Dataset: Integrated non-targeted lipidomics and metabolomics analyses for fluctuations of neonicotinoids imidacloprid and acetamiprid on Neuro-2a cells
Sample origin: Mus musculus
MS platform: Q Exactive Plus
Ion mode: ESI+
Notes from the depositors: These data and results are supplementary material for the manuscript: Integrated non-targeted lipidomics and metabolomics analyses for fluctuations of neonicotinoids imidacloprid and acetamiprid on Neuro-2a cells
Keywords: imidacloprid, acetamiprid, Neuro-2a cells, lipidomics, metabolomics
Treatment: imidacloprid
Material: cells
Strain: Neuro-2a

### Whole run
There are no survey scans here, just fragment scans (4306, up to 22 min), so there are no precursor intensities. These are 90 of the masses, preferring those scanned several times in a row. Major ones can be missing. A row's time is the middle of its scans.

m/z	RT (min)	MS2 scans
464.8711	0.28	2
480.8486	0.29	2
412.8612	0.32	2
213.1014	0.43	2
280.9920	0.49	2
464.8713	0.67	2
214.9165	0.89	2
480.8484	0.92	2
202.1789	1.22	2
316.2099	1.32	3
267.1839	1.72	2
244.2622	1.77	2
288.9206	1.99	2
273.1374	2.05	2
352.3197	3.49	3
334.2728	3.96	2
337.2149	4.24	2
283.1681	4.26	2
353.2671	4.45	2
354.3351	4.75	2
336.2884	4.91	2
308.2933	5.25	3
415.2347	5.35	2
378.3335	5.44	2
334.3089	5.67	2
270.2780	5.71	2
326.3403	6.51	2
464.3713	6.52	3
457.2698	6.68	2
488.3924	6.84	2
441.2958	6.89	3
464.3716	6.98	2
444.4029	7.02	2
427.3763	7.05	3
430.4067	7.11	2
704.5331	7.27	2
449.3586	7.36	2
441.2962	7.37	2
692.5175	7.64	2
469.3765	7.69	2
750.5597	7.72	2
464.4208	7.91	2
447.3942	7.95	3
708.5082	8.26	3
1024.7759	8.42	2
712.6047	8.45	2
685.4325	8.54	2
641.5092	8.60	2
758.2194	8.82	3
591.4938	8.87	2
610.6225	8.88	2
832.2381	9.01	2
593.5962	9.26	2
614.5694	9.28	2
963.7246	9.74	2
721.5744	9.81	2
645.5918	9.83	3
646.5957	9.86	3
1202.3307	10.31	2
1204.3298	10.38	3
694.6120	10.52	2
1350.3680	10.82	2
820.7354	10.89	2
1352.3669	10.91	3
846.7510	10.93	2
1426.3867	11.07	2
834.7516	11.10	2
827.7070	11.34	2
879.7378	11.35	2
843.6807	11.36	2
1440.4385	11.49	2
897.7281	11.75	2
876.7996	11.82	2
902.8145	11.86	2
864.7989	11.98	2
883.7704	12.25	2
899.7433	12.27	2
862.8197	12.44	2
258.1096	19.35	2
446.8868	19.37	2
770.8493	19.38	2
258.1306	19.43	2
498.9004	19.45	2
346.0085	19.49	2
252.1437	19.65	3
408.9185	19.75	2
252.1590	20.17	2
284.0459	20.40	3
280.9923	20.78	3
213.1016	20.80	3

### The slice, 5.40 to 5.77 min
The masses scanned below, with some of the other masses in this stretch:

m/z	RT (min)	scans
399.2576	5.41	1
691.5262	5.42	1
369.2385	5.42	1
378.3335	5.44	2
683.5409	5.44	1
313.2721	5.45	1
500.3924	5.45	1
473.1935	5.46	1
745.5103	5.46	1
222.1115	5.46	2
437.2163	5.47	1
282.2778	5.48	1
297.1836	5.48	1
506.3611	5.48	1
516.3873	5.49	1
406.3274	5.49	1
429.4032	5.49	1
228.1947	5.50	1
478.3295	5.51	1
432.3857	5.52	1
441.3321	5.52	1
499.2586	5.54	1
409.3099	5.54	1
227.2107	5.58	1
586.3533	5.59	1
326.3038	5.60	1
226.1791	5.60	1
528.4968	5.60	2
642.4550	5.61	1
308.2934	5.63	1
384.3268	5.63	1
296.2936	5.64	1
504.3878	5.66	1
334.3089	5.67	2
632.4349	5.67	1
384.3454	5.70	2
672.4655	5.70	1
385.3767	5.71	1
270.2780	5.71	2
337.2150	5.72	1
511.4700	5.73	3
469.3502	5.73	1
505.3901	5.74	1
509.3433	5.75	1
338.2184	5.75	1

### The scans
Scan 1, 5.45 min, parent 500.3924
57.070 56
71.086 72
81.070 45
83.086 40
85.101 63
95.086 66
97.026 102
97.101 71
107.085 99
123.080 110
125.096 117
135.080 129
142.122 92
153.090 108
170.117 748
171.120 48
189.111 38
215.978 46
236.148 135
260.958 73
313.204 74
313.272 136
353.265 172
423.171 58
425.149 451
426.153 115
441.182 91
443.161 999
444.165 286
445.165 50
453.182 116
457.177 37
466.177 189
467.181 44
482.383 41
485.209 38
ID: Best ion formula, uncertain: C28H54NO6+. Some main peaks are unassigned, so the spectrum may be mixed.

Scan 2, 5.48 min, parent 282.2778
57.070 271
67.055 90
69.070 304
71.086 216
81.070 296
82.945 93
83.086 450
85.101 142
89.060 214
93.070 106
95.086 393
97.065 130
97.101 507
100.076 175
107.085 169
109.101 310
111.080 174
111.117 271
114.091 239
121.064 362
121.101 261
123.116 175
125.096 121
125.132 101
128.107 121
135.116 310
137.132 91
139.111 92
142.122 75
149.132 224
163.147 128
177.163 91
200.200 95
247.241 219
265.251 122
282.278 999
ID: FA 18:1 amide, C18H35NO, [M+H]+ (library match). Compound class: fatty acid amide.
Peak assignments: 282.278 = precursor | 247.241 = C18H31+ | 149.132 = C11H17+ | 142.122 = C8H16NO+ | 139.111 = C9H15O+ | 135.116 = C10H15+ | 128.107 = C7H14NO+ | 125.132 = C9H17+ | 125.096 = C8H13O+ | 114.091 = C6H12NO+ | 111.117 = C8H15+ | 111.080 = C7H11O+ | 109.101 = C8H13+ | 107.085 = C8H11+ | 100.076 = C5H10NO+ | 97.101 = C7H13+ | 97.065 = C6H9O+ | 95.086 = C7H11+ | 93.070 = C7H9+ | 85.101 = C6H13+ | 83.086 = C6H11+ | 81.070 = C6H9+ | 71.086 = C5H11+ | 69.070 = C5H9+ | 67.055 = C5H7+ | 57.070 = C4H9+

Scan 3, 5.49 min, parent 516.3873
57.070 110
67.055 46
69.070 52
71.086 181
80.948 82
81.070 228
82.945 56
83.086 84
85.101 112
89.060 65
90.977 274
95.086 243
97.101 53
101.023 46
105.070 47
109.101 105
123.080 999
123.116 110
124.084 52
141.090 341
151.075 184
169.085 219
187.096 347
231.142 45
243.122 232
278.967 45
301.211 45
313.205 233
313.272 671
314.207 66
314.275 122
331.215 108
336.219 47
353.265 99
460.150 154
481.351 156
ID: Best ion formula, uncertain: C28H54NO7+.
Peak assignments: 481.351 = C28H49O6+ | 313.272 = C19H37O3+ | 243.122 = C12H19O5+ | 187.096 = C9H15O4+ | 169.085 = C9H13O3+ | 151.075 = C9H11O2+ | 141.090 = C8H13O2+ | 123.080 = C8H11O+ | 109.101 = C8H13+ | 105.070 = C8H9+ | 101.023 = C4H5O3+ | 97.101 = C7H13+ | 95.086 = C7H11+ | 85.101 = C6H13+ | 83.086 = C6H11+ | 81.070 = C6H9+ | 71.086 = C5H11+ | 69.070 = C5H9+ | 67.055 = C5H7+ | 57.070 = C4H9+

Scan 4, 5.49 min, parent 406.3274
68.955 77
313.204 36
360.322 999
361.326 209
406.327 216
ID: Best ion formula, uncertain: C23H45NNaO3+.
Peak assignments: 406.327 = precursor | 360.322 = C22H43NNaO+
Structure candidates for C23H45NO3 [M+Na]+, most likely first: Serinolamide A, CCCCCCCCCCCCCC=CCCC(=O)N(C)C(CO)COC 0.28 | 11-(dodecanoylamino)undecanoic acid, CCCCCCCCCCCC(=O)NCCCCCCCCCCC(=O)O 0.04 | not listed 0.68

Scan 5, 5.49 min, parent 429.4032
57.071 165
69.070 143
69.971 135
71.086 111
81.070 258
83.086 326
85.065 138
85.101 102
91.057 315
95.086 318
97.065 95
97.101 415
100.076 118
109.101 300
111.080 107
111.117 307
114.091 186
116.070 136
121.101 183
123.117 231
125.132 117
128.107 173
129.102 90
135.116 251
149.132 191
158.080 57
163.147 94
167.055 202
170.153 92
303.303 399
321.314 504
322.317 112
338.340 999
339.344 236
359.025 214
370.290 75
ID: Best ion formula, uncertain: C25H53N2O3+. A better scan would help confirm this.
Peak assignments: 338.340 = C22H44NO+ | 321.314 = C22H41O+ | 303.303 = C22H39+ | 170.153 = C10H20NO+ | 163.147 = C12H19+ | 158.080 = C7H12NO3+ | 149.132 = C11H17+ | 135.116 = C10H15+ | 129.102 = C6H13N2O+ | 128.107 = C7H14NO+ | 125.132 = C9H17+ | 116.070 = C5H10NO2+ | 114.091 = C6H12NO+ | 111.117 = C8H15+ | 111.080 = C7H11O+ | 109.101 = C8H13+ | 100.076 = C5H10NO+ | 97.101 = C7H13+ | 97.065 = C6H9O+ | 95.086 = C7H11+ | 85.101 = C6H13+ | 85.065 = C5H9O+ | 83.086 = C6H11+ | 81.070 = C6H9+ | 71.086 = C5H11+ | 69.070 = C5H9+ | 57.071 = C4H9+

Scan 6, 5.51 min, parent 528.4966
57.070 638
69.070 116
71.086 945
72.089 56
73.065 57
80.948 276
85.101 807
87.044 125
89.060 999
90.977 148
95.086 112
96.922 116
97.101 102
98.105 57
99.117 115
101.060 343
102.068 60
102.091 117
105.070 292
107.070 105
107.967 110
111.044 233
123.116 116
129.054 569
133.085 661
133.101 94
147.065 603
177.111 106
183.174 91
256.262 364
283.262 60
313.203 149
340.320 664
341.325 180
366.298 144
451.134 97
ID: Best ion formula, uncertain: C32H66NO4+. This ion alone may not settle the call.
Peak assignments: 340.320 = C21H42NO2+ | 283.262 = C18H35O2+ | 256.262 = C16H34NO+ | 183.174 = C12H23O+ | 147.065 = C6H11O4+ | 133.101 = C10H13+ | 129.054 = C6H9O3+ | 111.044 = C6H7O2+ | 107.070 = C4H11O3+ | 105.070 = C8H9+ | 101.060 = C5H9O2+ | 99.117 = C7H15+ | 97.101 = C7H13+ | 95.086 = C7H11+ | 87.044 = C4H7O2+ | 85.101 = C6H13+ | 73.065 = C4H9O+ | 71.086 = C5H11+ | 69.070 = C5H9+ | 57.070 = C4H9+

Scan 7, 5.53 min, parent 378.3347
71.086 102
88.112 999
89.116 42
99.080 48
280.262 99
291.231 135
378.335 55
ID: C24H44NO2+; most likely C24H43NO2 as [M+H]+. No structure assigned. Likely class: Fatty Acyls.
Peak assignments: 378.335 = precursor | 291.231 = C19H31O2+ | 280.262 = C18H34NO+ | 99.080 = C6H11O+ | 88.112 = C5H14N+ | 71.086 = C5H11+

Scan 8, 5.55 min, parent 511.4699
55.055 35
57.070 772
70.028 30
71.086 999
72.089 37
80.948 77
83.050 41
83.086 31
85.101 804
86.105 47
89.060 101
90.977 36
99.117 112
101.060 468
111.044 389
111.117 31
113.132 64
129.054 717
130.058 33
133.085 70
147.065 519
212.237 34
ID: Ion formula C32H63O4+; adduct and structure open.
Peak assignments: 147.065 = C6H11O4+ | 129.054 = C6H9O3+ | 113.132 = C8H17+ | 111.044 = C6H7O2+ | 101.060 = C5H9O2+ | 99.117 = C7H15+ | 85.101 = C6H13+ | 83.050 = C5H7O+ | 71.086 = C5H11+ | 57.070 = C4H9+

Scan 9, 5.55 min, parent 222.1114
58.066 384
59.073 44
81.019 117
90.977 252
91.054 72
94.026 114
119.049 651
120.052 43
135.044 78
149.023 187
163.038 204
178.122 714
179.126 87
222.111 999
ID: Ion formula C12H16NO3+; adduct and structure open.
Peak assignments: 222.111 = precursor | 178.122 = C11H16NO+ | 163.038 = C9H7O3+ | 149.023 = C8H5O3+ | 135.044 = C8H7O2+ | 119.049 = C8H7O+ | 91.054 = C7H7+ | 58.066 = C3H8N+
Structure candidates for C12H16NO3 [M]+, most likely first: C[N+](C)(C)CC(=O)c1ccc(C(=O)O)cc1 (in silico) 0.09 | C[N+](C)(C)C(C(=O)O)C(=O)c1ccccc1 (in silico) 0.07 | not listed 0.84

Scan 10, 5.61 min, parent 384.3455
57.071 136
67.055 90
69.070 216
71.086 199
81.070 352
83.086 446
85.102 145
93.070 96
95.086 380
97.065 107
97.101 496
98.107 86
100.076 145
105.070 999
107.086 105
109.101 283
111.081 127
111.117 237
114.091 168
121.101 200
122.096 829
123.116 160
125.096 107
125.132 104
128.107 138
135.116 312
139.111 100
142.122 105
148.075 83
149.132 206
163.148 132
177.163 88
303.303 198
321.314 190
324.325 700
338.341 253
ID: C23H46NO3+; most likely C23H45NO3 as [M+H]+. No structure assigned.
Peak assignments: 338.341 = C22H44NO+ | 324.325 = C21H42NO+ | 321.314 = C22H41O+ | 303.303 = C22H39+ | 177.163 = C13H21+ | 163.148 = C12H19+ | 149.132 = C11H17+ | 142.122 = C8H16NO+ | 139.111 = C9H15O+ | 135.116 = C10H15+ | 128.107 = C7H14NO+ | 125.132 = C9H17+ | 125.096 = C8H13O+ | 122.096 = C8H12N+ | 114.091 = C6H12NO+ | 111.117 = C8H15+ | 111.081 = C7H11O+ | 109.101 = C8H13+ | 107.086 = C8H11+ | 105.070 = C8H9+ | 100.076 = C5H10NO+ | 97.101 = C7H13+ | 97.065 = C6H9O+ | 95.086 = C7H11+ | 93.070 = C7H9+ | 85.102 = C6H13+ | 83.086 = C6H11+ | 81.070 = C6H9+ | 71.086 = C5H11+ | 69.070 = C5H9+ | 67.055 = C5H7+ | 57.071 = C4H9+

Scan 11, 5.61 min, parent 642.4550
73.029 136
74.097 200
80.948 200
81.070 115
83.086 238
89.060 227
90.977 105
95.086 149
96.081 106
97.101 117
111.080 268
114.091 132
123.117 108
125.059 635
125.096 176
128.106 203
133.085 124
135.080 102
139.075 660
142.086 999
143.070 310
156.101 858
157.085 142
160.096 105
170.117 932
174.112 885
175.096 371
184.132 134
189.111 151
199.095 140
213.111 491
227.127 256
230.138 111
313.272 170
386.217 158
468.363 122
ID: C35H64NO9+; most likely C35H63NO9 as [M+H]+. No structure assigned. Likely class: Glycerolipids.
Peak assignments: 386.217 = C19H32NO7+ | 313.272 = C19H37O3+ | 230.138 = C11H20NO4+ | 227.127 = C12H19O4+ | 213.111 = C11H17O4+ | 189.111 = C9H17O4+ | 184.132 = C10H18NO2+ | 175.096 = C8H15O4+ | 174.112 = C8H16NO3+ | 170.117 = C9H16NO2+ | 160.096 = C7H14NO3+ | 157.085 = C8H13O3+ | 156.101 = C8H14NO2+ | 143.070 = C7H11O3+ | 142.086 = C7H12NO2+ | 139.075 = C8H11O2+ | 135.080 = C9H11O+ | 128.106 = C7H14NO+ | 125.096 = C8H13O+ | 125.059 = C7H9O2+ | 114.091 = C6H12NO+ | 111.080 = C7H11O+ | 97.101 = C7H13+ | 96.081 = C6H10N+ | 95.086 = C7H11+ | 83.086 = C6H11+ | 81.070 = C6H9+ | 74.097 = C4H12N+ | 73.029 = C3H5O2+

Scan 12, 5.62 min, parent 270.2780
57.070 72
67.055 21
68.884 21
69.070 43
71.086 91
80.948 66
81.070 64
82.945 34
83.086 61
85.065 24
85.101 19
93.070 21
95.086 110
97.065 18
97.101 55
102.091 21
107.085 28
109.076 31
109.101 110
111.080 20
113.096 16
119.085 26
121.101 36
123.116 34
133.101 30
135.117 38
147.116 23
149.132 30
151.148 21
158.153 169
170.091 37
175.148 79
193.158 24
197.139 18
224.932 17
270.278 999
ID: Best ion formula, uncertain: C17H36NO+.
Peak assignments: 270.278 = precursor | 158.153 = C9H20NO+ | 135.117 = C10H15+ | 113.096 = C7H13O+ | 111.080 = C7H11O+ | 109.101 = C8H13+ | 107.085 = C8H11+ | 102.091 = C5H12NO+ | 97.101 = C7H13+ | 97.065 = C6H9O+ | 95.086 = C7H11+ | 93.070 = C7H9+ | 85.101 = C6H13+ | 85.065 = C5H9O+ | 83.086 = C6H11+ | 81.070 = C6H9+ | 71.086 = C5H11+ | 69.070 = C5H9+ | 67.055 = C5H7+ | 57.070 = C4H9+

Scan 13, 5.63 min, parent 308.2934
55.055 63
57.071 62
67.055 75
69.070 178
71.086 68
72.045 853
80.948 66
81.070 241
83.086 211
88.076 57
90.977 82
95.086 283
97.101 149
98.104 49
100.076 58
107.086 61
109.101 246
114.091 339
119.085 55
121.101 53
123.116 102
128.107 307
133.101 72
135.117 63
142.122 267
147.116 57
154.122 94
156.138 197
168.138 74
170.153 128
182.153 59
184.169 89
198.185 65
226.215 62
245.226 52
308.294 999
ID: A weak lead: FA 18:2 amide of dimethylamine, C20H37NO, [M+H]+.
Peak assignments: 308.294 = precursor | 245.226 = C18H29+ | 198.185 = C12H24NO+ | 184.169 = C11H22NO+ | 182.153 = C11H20NO+ | 170.153 = C10H20NO+ | 168.138 = C10H18NO+ | 156.138 = C9H18NO+ | 154.122 = C9H16NO+ | 147.116 = C11H15+ | 142.122 = C8H16NO+ | 135.117 = C10H15+ | 133.101 = C10H13+ | 128.107 = C7H14NO+ | 119.085 = C9H11+ | 114.091 = C6H12NO+ | 109.101 = C8H13+ | 107.086 = C8H11+ | 100.076 = C5H10NO+ | 97.101 = C7H13+ | 95.086 = C7H11+ | 88.076 = C4H10NO+ | 83.086 = C6H11+ | 81.070 = C6H9+ | 72.045 = C3H6NO+ | 71.086 = C5H11+ | 69.070 = C5H9+ | 67.055 = C5H7+ | 57.071 = C4H9+ | 55.055 = C4H7+

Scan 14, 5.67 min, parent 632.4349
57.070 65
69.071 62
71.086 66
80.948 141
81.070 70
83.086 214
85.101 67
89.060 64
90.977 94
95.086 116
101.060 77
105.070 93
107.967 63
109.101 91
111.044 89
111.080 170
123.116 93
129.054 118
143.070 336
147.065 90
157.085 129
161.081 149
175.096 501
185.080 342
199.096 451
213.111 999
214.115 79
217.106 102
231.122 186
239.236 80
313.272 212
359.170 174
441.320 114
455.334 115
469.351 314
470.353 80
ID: Best ion formula, uncertain: C33H62NO10+.
Peak assignments: 469.351 = C27H49O6+ | 455.334 = C26H47O6+ | 441.320 = C25H45O6+ | 359.170 = C17H27O8+ | 313.272 = C19H37O3+ | 239.236 = C16H31O+ | 231.122 = C11H19O5+ | 217.106 = C10H17O5+ | 213.111 = C11H17O4+ | 199.096 = C10H15O4+ | 185.080 = C9H13O4+ | 175.096 = C8H15O4+ | 161.081 = C7H13O4+ | 157.085 = C8H13O3+ | 147.065 = C6H11O4+ | 143.070 = C7H11O3+ | 129.054 = C6H9O3+ | 111.080 = C7H11O+ | 111.044 = C6H7O2+ | 109.101 = C8H13+ | 105.070 = C8H9+ | 101.060 = C5H9O2+ | 95.086 = C7H11+ | 89.060 = C4H9O2+ | 85.101 = C6H13+ | 83.086 = C6H11+ | 81.070 = C6H9+ | 71.086 = C5H11+ | 69.071 = C5H9+ | 57.070 = C4H9+

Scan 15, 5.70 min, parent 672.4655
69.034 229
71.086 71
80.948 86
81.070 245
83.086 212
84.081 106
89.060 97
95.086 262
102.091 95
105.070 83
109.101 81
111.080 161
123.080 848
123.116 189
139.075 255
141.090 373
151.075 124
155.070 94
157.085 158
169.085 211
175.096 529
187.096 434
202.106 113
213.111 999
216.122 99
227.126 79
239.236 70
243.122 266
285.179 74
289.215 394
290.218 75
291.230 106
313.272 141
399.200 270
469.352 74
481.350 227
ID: Best ion formula, uncertain: C36H66NO10+.
Peak assignments: 481.350 = C28H49O6+ | 469.352 = C27H49O6+ | 399.200 = C20H31O8+ | 313.272 = C19H37O3+ | 291.230 = C19H31O2+ | 289.215 = C19H29O2+ | 243.122 = C12H19O5+ | 239.236 = C16H31O+ | 213.111 = C11H17O4+ | 202.106 = C9H16NO4+ | 187.096 = C9H15O4+ | 175.096 = C8H15O4+ | 169.085 = C9H13O3+ | 157.085 = C8H13O3+ | 155.070 = C8H11O3+ | 151.075 = C9H11O2+ | 141.090 = C8H13O2+ | 139.075 = C8H11O2+ | 123.080 = C8H11O+ | 111.080 = C7H11O+ | 109.101 = C8H13+ | 105.070 = C8H9+ | 95.086 = C7H11+ | 83.086 = C6H11+ | 81.070 = C6H9+ | 71.086 = C5H11+ | 69.034 = C4H5O+

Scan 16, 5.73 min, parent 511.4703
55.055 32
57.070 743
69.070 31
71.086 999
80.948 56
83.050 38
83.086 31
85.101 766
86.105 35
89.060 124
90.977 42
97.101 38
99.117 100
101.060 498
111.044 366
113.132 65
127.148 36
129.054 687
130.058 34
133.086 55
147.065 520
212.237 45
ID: Ion formula C32H63O4+; adduct and structure open. Likely class: Fatty Acyls.
Peak assignments: 147.065 = C6H11O4+ | 129.054 = C6H9O3+ | 113.132 = C8H17+ | 111.044 = C6H7O2+ | 101.060 = C5H9O2+ | 99.117 = C7H15+ | 85.101 = C6H13+ | 71.086 = C5H11+ | 57.070 = C4H9+

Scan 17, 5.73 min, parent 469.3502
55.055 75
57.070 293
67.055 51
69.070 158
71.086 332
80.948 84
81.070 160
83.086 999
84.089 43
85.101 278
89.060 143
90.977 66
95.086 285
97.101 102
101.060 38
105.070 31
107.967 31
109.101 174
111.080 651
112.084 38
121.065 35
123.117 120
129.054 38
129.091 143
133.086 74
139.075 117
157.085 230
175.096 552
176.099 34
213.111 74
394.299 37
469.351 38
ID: Best ion formula, uncertain: C27H49O6+.
Peak assignments: 469.351 = precursor | 213.111 = C11H17O4+ | 175.096 = C8H15O4+ | 157.085 = C8H13O3+ | 139.075 = C8H11O2+ | 129.091 = C7H13O2+ | 111.080 = C7H11O+ | 109.101 = C8H13+ | 97.101 = C7H13+ | 95.086 = C7H11+ | 85.101 = C6H13+ | 83.086 = C6H11+ | 81.070 = C6H9+ | 71.086 = C5H11+ | 69.070 = C5H9+ | 67.055 = C5H7+ | 57.070 = C4H9+ | 55.055 = C4H7+

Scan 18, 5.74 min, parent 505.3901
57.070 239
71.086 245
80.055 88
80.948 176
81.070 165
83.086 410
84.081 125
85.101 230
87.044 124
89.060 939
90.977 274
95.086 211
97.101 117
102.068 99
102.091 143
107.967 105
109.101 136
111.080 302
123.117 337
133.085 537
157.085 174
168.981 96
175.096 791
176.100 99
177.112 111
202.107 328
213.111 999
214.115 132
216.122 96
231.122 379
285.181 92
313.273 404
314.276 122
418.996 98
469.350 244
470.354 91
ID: Best ion formula, uncertain: C27H54NO7+. The selected precursor is its M+1 isotope peak.

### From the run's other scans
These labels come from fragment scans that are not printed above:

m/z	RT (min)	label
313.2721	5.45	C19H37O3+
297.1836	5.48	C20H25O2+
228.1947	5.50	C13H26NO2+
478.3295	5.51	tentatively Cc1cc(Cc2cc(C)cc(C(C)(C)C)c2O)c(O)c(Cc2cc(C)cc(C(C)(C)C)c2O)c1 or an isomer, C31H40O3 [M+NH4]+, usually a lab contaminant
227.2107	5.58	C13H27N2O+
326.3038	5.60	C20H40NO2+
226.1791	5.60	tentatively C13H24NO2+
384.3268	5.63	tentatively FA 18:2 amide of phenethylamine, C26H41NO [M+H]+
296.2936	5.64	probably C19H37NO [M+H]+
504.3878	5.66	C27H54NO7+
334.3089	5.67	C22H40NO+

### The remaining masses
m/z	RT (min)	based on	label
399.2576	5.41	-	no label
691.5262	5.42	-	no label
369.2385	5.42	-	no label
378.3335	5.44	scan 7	probably C24H43NO2 [M+H]+
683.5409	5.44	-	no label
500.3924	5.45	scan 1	tentatively C28H54NO6+ (the spectrum may be mixed)
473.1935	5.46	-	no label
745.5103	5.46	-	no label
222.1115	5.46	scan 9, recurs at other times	C12H16NO3+ (perhaps background, or a peak's tail)
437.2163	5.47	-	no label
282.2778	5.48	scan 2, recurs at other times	putatively FA 18:1 amide, C18H35NO [M+H]+, usually a lab contaminant (perhaps background, or a peak's tail)
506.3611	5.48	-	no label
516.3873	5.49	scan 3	tentatively C28H54NO7+
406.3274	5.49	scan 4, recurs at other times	tentatively C23H45NNaO3+ (perhaps background, or a peak's tail)
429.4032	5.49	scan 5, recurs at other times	tentatively C25H53N2O3+ (perhaps background, or a peak's tail)
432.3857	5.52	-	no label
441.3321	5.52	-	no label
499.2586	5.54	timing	probably [M+K]+ of the molecule that gives 478.3295 (C31H40O3), usually a lab contaminant
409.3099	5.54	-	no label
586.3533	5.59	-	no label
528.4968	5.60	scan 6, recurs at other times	tentatively C32H66NO4+ (perhaps background, or a peak's tail)
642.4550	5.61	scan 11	probably C35H63NO9 [M+H]+
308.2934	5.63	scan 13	tentatively FA 18:2 amide of dimethylamine, C20H37NO [M+H]+
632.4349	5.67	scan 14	tentatively C33H62NO10+
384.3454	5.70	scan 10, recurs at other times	probably C23H45NO3 [M+H]+ (perhaps background, or a peak's tail)
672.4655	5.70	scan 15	tentatively C36H66NO10+
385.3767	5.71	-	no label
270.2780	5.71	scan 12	tentatively C17H36NO+
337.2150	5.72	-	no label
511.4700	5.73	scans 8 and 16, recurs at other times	C32H63O4+ (perhaps background, or a peak's tail)
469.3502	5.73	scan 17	tentatively C27H49O6+
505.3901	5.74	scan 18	perhaps an isotope peak of C27H54NO7+
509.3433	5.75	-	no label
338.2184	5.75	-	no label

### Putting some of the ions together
- At 5.51 min, 2 masses probably come from one molecule, tentatively Cc1cc(Cc2cc(C)cc(C(C)(C)C)c2O)c(O)c(Cc2cc(C)cc(C(C)(C)C)c2O)c1 or an isomer (C31H40O3), usually a lab contaminant: 478.3295 [M+NH4]+ and 499.2586 [M+K]+.